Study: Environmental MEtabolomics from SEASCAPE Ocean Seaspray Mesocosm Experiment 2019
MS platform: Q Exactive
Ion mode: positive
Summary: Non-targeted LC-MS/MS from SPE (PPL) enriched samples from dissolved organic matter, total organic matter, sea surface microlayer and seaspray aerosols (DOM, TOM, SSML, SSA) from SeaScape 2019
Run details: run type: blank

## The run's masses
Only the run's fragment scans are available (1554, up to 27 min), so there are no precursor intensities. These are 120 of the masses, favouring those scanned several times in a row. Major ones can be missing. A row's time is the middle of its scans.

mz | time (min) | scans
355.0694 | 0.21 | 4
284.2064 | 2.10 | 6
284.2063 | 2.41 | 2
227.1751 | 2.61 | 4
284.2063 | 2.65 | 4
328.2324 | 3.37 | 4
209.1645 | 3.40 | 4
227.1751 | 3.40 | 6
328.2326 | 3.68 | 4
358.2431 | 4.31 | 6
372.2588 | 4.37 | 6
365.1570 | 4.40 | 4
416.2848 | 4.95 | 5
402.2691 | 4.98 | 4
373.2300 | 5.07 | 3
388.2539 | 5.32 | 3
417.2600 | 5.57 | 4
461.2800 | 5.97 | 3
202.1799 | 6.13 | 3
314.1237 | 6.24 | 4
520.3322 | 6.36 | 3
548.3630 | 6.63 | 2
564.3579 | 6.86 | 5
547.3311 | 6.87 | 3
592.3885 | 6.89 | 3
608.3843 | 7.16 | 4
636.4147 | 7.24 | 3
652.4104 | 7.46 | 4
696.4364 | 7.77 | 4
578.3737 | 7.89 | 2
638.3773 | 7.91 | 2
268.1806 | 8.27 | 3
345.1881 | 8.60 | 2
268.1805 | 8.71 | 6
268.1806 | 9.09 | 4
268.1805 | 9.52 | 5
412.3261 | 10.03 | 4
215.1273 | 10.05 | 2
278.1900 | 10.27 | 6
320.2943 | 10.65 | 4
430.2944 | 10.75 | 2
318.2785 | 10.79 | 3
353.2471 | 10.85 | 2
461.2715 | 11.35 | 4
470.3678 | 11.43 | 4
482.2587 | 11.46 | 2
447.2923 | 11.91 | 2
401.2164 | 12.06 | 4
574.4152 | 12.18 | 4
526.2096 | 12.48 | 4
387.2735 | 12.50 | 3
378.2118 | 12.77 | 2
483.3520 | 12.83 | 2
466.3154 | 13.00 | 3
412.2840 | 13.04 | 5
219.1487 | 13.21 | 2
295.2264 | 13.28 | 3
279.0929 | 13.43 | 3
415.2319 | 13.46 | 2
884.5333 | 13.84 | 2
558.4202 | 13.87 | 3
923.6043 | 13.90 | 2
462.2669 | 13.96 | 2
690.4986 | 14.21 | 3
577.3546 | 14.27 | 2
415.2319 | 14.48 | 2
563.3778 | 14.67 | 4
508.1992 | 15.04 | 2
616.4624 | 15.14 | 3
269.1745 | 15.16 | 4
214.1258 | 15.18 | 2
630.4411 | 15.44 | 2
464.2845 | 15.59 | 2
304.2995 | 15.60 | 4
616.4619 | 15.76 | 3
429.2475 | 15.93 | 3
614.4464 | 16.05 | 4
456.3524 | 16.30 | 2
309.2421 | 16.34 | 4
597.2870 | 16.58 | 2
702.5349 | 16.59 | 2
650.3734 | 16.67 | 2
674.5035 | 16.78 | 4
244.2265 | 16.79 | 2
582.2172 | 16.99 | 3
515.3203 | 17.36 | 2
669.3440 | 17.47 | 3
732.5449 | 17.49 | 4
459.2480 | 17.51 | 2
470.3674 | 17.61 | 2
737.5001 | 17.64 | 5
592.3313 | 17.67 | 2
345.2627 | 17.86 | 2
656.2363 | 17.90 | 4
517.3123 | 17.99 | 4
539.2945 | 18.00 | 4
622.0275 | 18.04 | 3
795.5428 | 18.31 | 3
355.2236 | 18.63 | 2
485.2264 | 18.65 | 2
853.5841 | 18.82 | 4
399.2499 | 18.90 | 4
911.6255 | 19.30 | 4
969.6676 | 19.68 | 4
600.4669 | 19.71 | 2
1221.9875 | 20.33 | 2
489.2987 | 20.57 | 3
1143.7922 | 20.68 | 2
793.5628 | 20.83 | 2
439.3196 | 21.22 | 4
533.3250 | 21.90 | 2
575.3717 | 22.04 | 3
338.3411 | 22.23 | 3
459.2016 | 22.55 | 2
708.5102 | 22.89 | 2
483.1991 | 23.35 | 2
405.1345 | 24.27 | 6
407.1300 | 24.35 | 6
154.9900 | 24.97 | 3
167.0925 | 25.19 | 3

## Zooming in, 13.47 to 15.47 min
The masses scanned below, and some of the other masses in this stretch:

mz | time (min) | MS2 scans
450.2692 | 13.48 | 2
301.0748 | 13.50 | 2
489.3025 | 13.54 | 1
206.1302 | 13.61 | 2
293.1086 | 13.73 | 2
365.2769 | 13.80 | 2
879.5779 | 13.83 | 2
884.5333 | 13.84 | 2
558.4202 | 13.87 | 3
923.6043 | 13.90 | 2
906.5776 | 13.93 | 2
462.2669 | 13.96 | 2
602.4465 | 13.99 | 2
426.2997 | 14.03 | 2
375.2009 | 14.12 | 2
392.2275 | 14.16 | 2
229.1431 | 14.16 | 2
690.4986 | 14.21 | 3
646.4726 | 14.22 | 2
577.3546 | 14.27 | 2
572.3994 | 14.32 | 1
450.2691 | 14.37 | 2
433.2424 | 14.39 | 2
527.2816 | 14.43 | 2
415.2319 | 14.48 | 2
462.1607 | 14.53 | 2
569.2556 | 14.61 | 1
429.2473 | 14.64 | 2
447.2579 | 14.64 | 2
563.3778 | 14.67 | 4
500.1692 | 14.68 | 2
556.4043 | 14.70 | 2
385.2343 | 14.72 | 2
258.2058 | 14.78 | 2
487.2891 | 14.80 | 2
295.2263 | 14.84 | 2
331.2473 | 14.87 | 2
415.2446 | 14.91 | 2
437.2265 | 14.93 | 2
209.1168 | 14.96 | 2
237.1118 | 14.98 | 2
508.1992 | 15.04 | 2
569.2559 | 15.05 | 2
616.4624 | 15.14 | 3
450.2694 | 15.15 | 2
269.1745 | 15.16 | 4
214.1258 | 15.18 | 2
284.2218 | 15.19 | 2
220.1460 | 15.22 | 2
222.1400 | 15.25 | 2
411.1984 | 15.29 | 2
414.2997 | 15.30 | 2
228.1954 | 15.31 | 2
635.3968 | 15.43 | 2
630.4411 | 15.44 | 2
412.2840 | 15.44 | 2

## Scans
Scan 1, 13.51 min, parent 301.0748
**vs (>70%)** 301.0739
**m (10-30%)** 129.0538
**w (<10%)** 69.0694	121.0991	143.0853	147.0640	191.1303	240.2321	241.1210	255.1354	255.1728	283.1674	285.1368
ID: Best ion formula, uncertain: C18H15NaOP+. This ion alone may not settle the call.

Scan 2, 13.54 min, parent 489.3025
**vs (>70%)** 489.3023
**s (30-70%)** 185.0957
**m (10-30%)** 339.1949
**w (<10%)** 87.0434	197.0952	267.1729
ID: Candidate ion formulas, none certain: C29H45O4S+, score 0.43. Fragments with one fitting formula: 87.0434 C4H7O2+.

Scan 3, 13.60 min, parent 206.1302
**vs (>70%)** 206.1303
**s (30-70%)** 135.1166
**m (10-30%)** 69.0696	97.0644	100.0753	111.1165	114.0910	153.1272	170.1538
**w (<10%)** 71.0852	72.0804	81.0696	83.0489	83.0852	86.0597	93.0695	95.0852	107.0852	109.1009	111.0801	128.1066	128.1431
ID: Best ion formula, uncertain: C10H21ClNO+. Confidence 0.80.

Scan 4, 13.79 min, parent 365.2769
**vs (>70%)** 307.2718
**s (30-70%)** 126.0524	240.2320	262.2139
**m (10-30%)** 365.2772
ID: [M+Na]+ of C19H38N2O3: Lauramidopropyl betaine, CCCCCCCCCCCC(=O)NCCC[N+](C)(C)CC(=O)[O-], or an isomer much like it. Confidence 0.94. Class: Carboxylic acids and derivatives.

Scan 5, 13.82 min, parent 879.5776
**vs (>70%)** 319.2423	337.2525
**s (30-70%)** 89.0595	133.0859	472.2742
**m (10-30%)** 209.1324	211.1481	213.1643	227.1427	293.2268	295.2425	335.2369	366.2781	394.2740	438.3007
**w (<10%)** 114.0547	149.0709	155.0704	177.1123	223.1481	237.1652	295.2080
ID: Fragments with one fitting formula: 155.0704 C8H11O3+, 133.0859 C6H13O3+, 114.0547 C5H8NO2+, 89.0595 C4H9O2+.

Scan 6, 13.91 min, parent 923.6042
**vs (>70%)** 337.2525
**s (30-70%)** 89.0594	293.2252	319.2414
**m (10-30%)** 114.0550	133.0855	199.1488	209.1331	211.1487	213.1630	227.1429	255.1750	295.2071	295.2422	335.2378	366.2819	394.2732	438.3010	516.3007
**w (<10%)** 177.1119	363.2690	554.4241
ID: Fragments with one fitting formula: 133.0855 C6H13O3+, 114.0550 C5H8NO2+, 89.0594 C4H9O2+.

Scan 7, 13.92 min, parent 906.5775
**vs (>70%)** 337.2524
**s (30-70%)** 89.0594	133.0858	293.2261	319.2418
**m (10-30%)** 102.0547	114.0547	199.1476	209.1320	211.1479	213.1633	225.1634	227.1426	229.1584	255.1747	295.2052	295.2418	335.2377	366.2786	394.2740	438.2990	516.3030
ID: Fragments with one fitting formula: 133.0858 C6H13O3+, 114.0547 C5H8NO2+, 102.0547 C4H8NO2+, 89.0594 C4H9O2+.

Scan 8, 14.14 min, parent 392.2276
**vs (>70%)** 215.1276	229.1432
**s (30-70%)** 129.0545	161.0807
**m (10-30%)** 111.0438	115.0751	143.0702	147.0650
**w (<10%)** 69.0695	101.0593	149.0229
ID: Likely formula C18H30O8 ([M+NH4]+, ion C18H34NO8+). Confidence 1.00. Class: Carboxylic acids and derivatives.
Chance of each structure for C18H30O8 [M+NH4]+: CC(C)(COC(=O)CCCCCC(=O)O)COC(=O)CCCCC(=O)O (in silico) 0.15 | something else 0.85

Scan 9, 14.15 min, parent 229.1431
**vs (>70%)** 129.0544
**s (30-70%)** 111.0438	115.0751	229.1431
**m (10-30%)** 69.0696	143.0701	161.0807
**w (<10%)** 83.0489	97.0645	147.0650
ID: Composition C12H21O4+; not identified further. Confidence 0.99.

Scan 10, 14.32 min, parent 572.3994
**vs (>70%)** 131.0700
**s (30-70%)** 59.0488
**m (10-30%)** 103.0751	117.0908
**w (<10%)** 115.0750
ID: Likely formula C27H54O11 ([M+NH4]+, ion C27H58NO11+). Confidence 0.98.
Chance of each structure for C27H54O11 [M+NH4]+: CC(O)COC(C)COC(C)COC(C)COC(C)COC(C)COC(C)COC(C)COC(C)C(=O)O (in silico) 0.10 | CC(O)COC(C)COC(C)COC(C)C(=O)OC(C)COC(C)COC(C)COC(C)COC(C)CO 0.08 | CC(O)COC(C)COC(C)COC(C)COC(C)COC(C)COC(C)COC(C)COCCC(=O)O 0.07 | something else 0.75

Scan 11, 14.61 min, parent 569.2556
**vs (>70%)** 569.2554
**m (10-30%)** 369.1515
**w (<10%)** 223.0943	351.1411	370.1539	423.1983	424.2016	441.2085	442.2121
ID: Likely formula C26H42O12 ([M+Na]+, ion C26H42NaO12+). Confidence 0.98. Class: Carboxylic acids and derivatives.

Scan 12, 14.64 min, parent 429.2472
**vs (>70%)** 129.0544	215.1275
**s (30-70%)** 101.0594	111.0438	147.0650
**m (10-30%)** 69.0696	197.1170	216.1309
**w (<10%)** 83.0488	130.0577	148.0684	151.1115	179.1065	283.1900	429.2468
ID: Composition C22H37O8+; not identified further. Confidence 0.99.

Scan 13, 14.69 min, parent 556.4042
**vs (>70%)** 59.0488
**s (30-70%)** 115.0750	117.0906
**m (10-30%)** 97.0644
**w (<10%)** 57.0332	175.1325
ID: Likely formula C27H54O10 ([M+NH4]+, ion C27H58NO10+). Confidence 0.95. Class: Organooxygen compounds.
Chance of each structure for C27H54O10 [M+NH4]+: CC(O)COC(C)COC(C)COC(C)COC(C)COC(C)COC(C)COC(C)COCC1CO1 (in silico) 0.11 | CC(CO)OCC(C)OCC(C)OCC(C)OCC(C)OCC(C)OCC(C)OCC(C)OCC1CO1 (in silico) 0.03 | something else 0.86

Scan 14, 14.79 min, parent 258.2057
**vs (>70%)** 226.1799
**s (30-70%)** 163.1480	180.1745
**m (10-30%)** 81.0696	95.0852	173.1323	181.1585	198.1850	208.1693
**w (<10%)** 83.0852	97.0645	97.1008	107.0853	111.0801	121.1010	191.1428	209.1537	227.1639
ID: Likely formula C14H27NO3 ([M+H]+, ion C14H28NO3+). Confidence 0.99. Class: Fatty Acyls.
Chance of each structure for C14H27NO3 [M+H]+: COC(=O)CCCCCCCCCCCC(N)=O (in silico) 0.09 | 14-amino-14-oxotetradecanoic acid, NC(=O)CCCCCCCCCCCCC(=O)O (in silico) 0.03 | something else 0.88

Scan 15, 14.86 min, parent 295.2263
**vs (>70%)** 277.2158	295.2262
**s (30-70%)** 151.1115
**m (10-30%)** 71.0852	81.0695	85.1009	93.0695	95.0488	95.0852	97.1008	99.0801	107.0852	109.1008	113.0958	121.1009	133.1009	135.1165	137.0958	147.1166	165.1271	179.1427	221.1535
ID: Composition C18H31O3+; not identified further. Confidence 1.00.

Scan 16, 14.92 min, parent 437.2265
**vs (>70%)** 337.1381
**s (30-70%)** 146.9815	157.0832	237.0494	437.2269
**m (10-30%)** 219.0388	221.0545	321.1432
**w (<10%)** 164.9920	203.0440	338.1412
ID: Likely formula C18H39O8P ([M+Na]+, ion C18H39NaO8P+). Confidence 0.97. Class: Organic phosphoric acids and derivatives.
Chance of each structure for C18H39O8P [M+Na]+: bis(2-butoxyethyl) 2-(4-hydroxybutoxy)ethyl phosphate, CCCCOCCOP(=O)(OCCOCCCC)OCCOCCCCO 0.36 | bis(2-butoxyethyl) 2-(3-hydroxybutoxy)ethyl phosphate, CCCCOCCOP(=O)(OCCOCCCC)OCCOCCC(C)O 0.25 | bis(2-butoxyethyl) 2-(2-hydroxybutoxy)ethyl phosphate, CCCCOCCOP(=O)(OCCOCCCC)OCCOCC(O)CC (in silico) 0.04 | something else 0.35

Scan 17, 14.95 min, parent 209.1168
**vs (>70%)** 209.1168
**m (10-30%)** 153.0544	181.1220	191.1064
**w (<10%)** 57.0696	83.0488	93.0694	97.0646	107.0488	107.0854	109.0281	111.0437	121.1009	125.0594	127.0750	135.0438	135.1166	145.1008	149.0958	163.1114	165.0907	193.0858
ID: Composition C12H17O3+; not identified further. Confidence 1.00.

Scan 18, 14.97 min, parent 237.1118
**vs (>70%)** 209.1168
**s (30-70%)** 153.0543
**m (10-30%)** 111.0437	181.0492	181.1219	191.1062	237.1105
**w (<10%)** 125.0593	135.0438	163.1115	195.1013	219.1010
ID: Composition C13H17O4+; not identified further. Confidence 0.99.
Chance of each structure for C13H16O4 [M+H]+: CC1(C)CC(=O)C2=C(C1)OC1OC(=O)CC21C 0.10 | CC1(C)CC(=O)C2=C(C1)OC1(CCC(=O)O1)C2 0.06 | something else 0.84

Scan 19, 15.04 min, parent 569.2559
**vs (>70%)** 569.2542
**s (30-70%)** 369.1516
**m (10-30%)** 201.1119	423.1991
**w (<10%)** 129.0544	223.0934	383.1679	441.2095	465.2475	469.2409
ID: Likely formula C26H42O12 ([M+Na]+, ion C26H42NaO12+). Confidence 0.97. Class: Carboxylic acids and derivatives.

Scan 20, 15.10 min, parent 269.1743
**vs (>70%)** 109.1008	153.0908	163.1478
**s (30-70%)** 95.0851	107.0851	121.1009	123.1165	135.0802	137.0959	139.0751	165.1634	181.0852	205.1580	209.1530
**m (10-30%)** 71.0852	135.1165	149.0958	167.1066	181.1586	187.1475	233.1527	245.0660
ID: Likely formula C15H24O4 ([M+H]+, ion C15H25O4+). Confidence 0.79.

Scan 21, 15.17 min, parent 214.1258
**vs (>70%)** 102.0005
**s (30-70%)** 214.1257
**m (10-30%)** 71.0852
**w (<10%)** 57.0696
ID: [M+H]+ of C11H19NOS: Octhilinone, CCCCCCCCn1sccc1=O. Confidence 0.97.
Chance of each structure for C11H19NOS [M+H]+: Octhilinone, CCCCCCCCn1sccc1=O 0.97 | something else 0.03

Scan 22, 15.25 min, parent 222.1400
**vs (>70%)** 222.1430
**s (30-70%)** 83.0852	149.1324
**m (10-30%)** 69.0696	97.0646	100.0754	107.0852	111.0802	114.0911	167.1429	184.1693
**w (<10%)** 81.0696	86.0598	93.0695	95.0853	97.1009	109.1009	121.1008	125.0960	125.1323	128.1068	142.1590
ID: Fragments with one fitting formula: 142.1590 C9H20N+.

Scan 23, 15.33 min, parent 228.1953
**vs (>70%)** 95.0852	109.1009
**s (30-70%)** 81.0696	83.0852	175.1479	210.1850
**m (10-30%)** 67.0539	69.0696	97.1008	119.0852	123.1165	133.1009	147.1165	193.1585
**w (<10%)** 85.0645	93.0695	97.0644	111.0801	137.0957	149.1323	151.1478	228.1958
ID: Composition C13H26NO2+; not identified further. Confidence 1.00. Class: Fatty Acyls.

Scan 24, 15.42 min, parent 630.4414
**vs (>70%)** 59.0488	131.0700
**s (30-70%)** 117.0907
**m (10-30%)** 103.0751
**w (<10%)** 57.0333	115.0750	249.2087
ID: Likely formula C30H60O12 ([M+NH4]+, ion C30H64NO12+). Confidence 0.94.
Chance of each structure for C30H60O12 [M+NH4]+: CC(O)COC(C)COC(C)COC(C)COC(C)COC(C)COC(C)COC(C)COC(C)COC(C)C(=O)O (in silico) 0.11 | CC(O)COC(C)COC(C)COC(C)COC(C)COC(C)COC(C)COC(C)COC(C)COCCC(=O)O 0.04 | something else 0.85

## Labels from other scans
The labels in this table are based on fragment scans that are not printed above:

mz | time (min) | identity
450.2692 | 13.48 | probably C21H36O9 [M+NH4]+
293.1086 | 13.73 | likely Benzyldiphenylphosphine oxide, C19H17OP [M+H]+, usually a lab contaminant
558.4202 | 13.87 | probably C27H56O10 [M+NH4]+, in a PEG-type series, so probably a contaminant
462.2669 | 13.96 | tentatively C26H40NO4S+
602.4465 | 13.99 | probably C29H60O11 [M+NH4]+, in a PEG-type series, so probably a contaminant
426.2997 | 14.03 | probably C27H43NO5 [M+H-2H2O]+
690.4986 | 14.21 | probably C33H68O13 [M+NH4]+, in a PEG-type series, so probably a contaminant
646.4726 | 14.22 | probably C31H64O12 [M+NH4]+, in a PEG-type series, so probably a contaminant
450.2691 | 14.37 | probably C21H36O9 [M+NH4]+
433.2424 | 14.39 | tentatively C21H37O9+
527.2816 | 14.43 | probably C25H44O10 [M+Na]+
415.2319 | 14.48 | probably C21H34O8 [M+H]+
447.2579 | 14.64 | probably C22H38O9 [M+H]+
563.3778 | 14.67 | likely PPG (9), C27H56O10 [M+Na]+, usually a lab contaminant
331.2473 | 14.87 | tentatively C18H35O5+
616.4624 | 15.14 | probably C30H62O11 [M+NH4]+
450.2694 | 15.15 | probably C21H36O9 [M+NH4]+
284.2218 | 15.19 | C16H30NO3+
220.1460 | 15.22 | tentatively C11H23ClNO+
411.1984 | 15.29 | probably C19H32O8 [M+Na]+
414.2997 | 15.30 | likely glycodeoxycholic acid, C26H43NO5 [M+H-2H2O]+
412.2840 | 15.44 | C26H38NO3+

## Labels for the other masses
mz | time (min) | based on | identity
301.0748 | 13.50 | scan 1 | tentatively C18H15NaOP+
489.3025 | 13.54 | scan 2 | unlabelled
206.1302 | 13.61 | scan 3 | tentatively C10H21ClNO+
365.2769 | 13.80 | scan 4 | Lauramidopropyl betaine or an isomer, C19H38N2O3 [M+Na]+, usually a lab contaminant
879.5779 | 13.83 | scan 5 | unlabelled
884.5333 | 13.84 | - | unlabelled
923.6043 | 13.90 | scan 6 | unlabelled
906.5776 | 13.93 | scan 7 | unlabelled
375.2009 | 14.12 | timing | probably [M+H]+ of the molecule that gives 392.2275 (C18H30O8)
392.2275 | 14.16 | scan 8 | probably C18H30O8 [M+NH4]+
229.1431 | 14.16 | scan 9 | C12H21O4+
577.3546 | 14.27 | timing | probably [M+Na]+ of the molecule that gives 572.3994 (C27H54O11)
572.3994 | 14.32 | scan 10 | probably C27H54O11 [M+NH4]+
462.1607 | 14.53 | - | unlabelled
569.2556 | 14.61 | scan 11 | probably C26H42O12 [M+Na]+
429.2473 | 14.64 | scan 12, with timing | probably [M+H-H2O]+ of the molecule that gives 447.2579 (C22H38O9)
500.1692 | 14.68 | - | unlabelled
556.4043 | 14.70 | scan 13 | probably C27H54O10 [M+NH4]+
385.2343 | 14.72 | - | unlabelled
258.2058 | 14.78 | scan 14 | probably C14H27NO3 [M+H]+
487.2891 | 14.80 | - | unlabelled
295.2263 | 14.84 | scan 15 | C18H31O3+
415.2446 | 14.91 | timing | probably [M+H]+ of the molecule that gives 437.2265 (C18H39O8P)
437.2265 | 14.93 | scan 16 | probably C18H39O8P [M+Na]+
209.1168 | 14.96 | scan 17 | C12H17O3+
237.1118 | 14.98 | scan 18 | C13H17O4+
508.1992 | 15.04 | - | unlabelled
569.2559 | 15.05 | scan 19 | probably C26H42O12 [M+Na]+
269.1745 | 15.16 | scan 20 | probably C15H24O4 [M+H]+
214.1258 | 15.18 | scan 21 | Octhilinone, C11H19NOS [M+H]+, usually a lab contaminant
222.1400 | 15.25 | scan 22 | unlabelled
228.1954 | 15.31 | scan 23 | C13H26NO2+
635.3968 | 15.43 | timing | probably [M+Na]+ of the molecule that gives 630.4411 (C30H60O12)
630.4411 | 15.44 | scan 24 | probably C30H60O12 [M+NH4]+

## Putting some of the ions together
- At 14.16 min, 2 masses probably come from one molecule, C18H30O8: 392.2275 [M+NH4]+ and 375.2009 [M+H]+.
- At 14.32 min, 2 masses probably come from one molecule, C27H54O11: 572.3994 [M+NH4]+ and 577.3546 [M+Na]+.
- At 14.64 min, 2 masses probably come from one molecule, C22H38O9: 447.2579 [M+H]+ and 429.2473 [M+H-H2O]+.
- At 14.93 min, 2 masses probably come from one molecule, C18H39O8P: 437.2265 [M+Na]+ and 415.2446 [M+H]+.
- At 15.44 min, 2 masses probably come from one molecule, C30H60O12: 630.4411 [M+NH4]+ and 635.3968 [M+Na]+.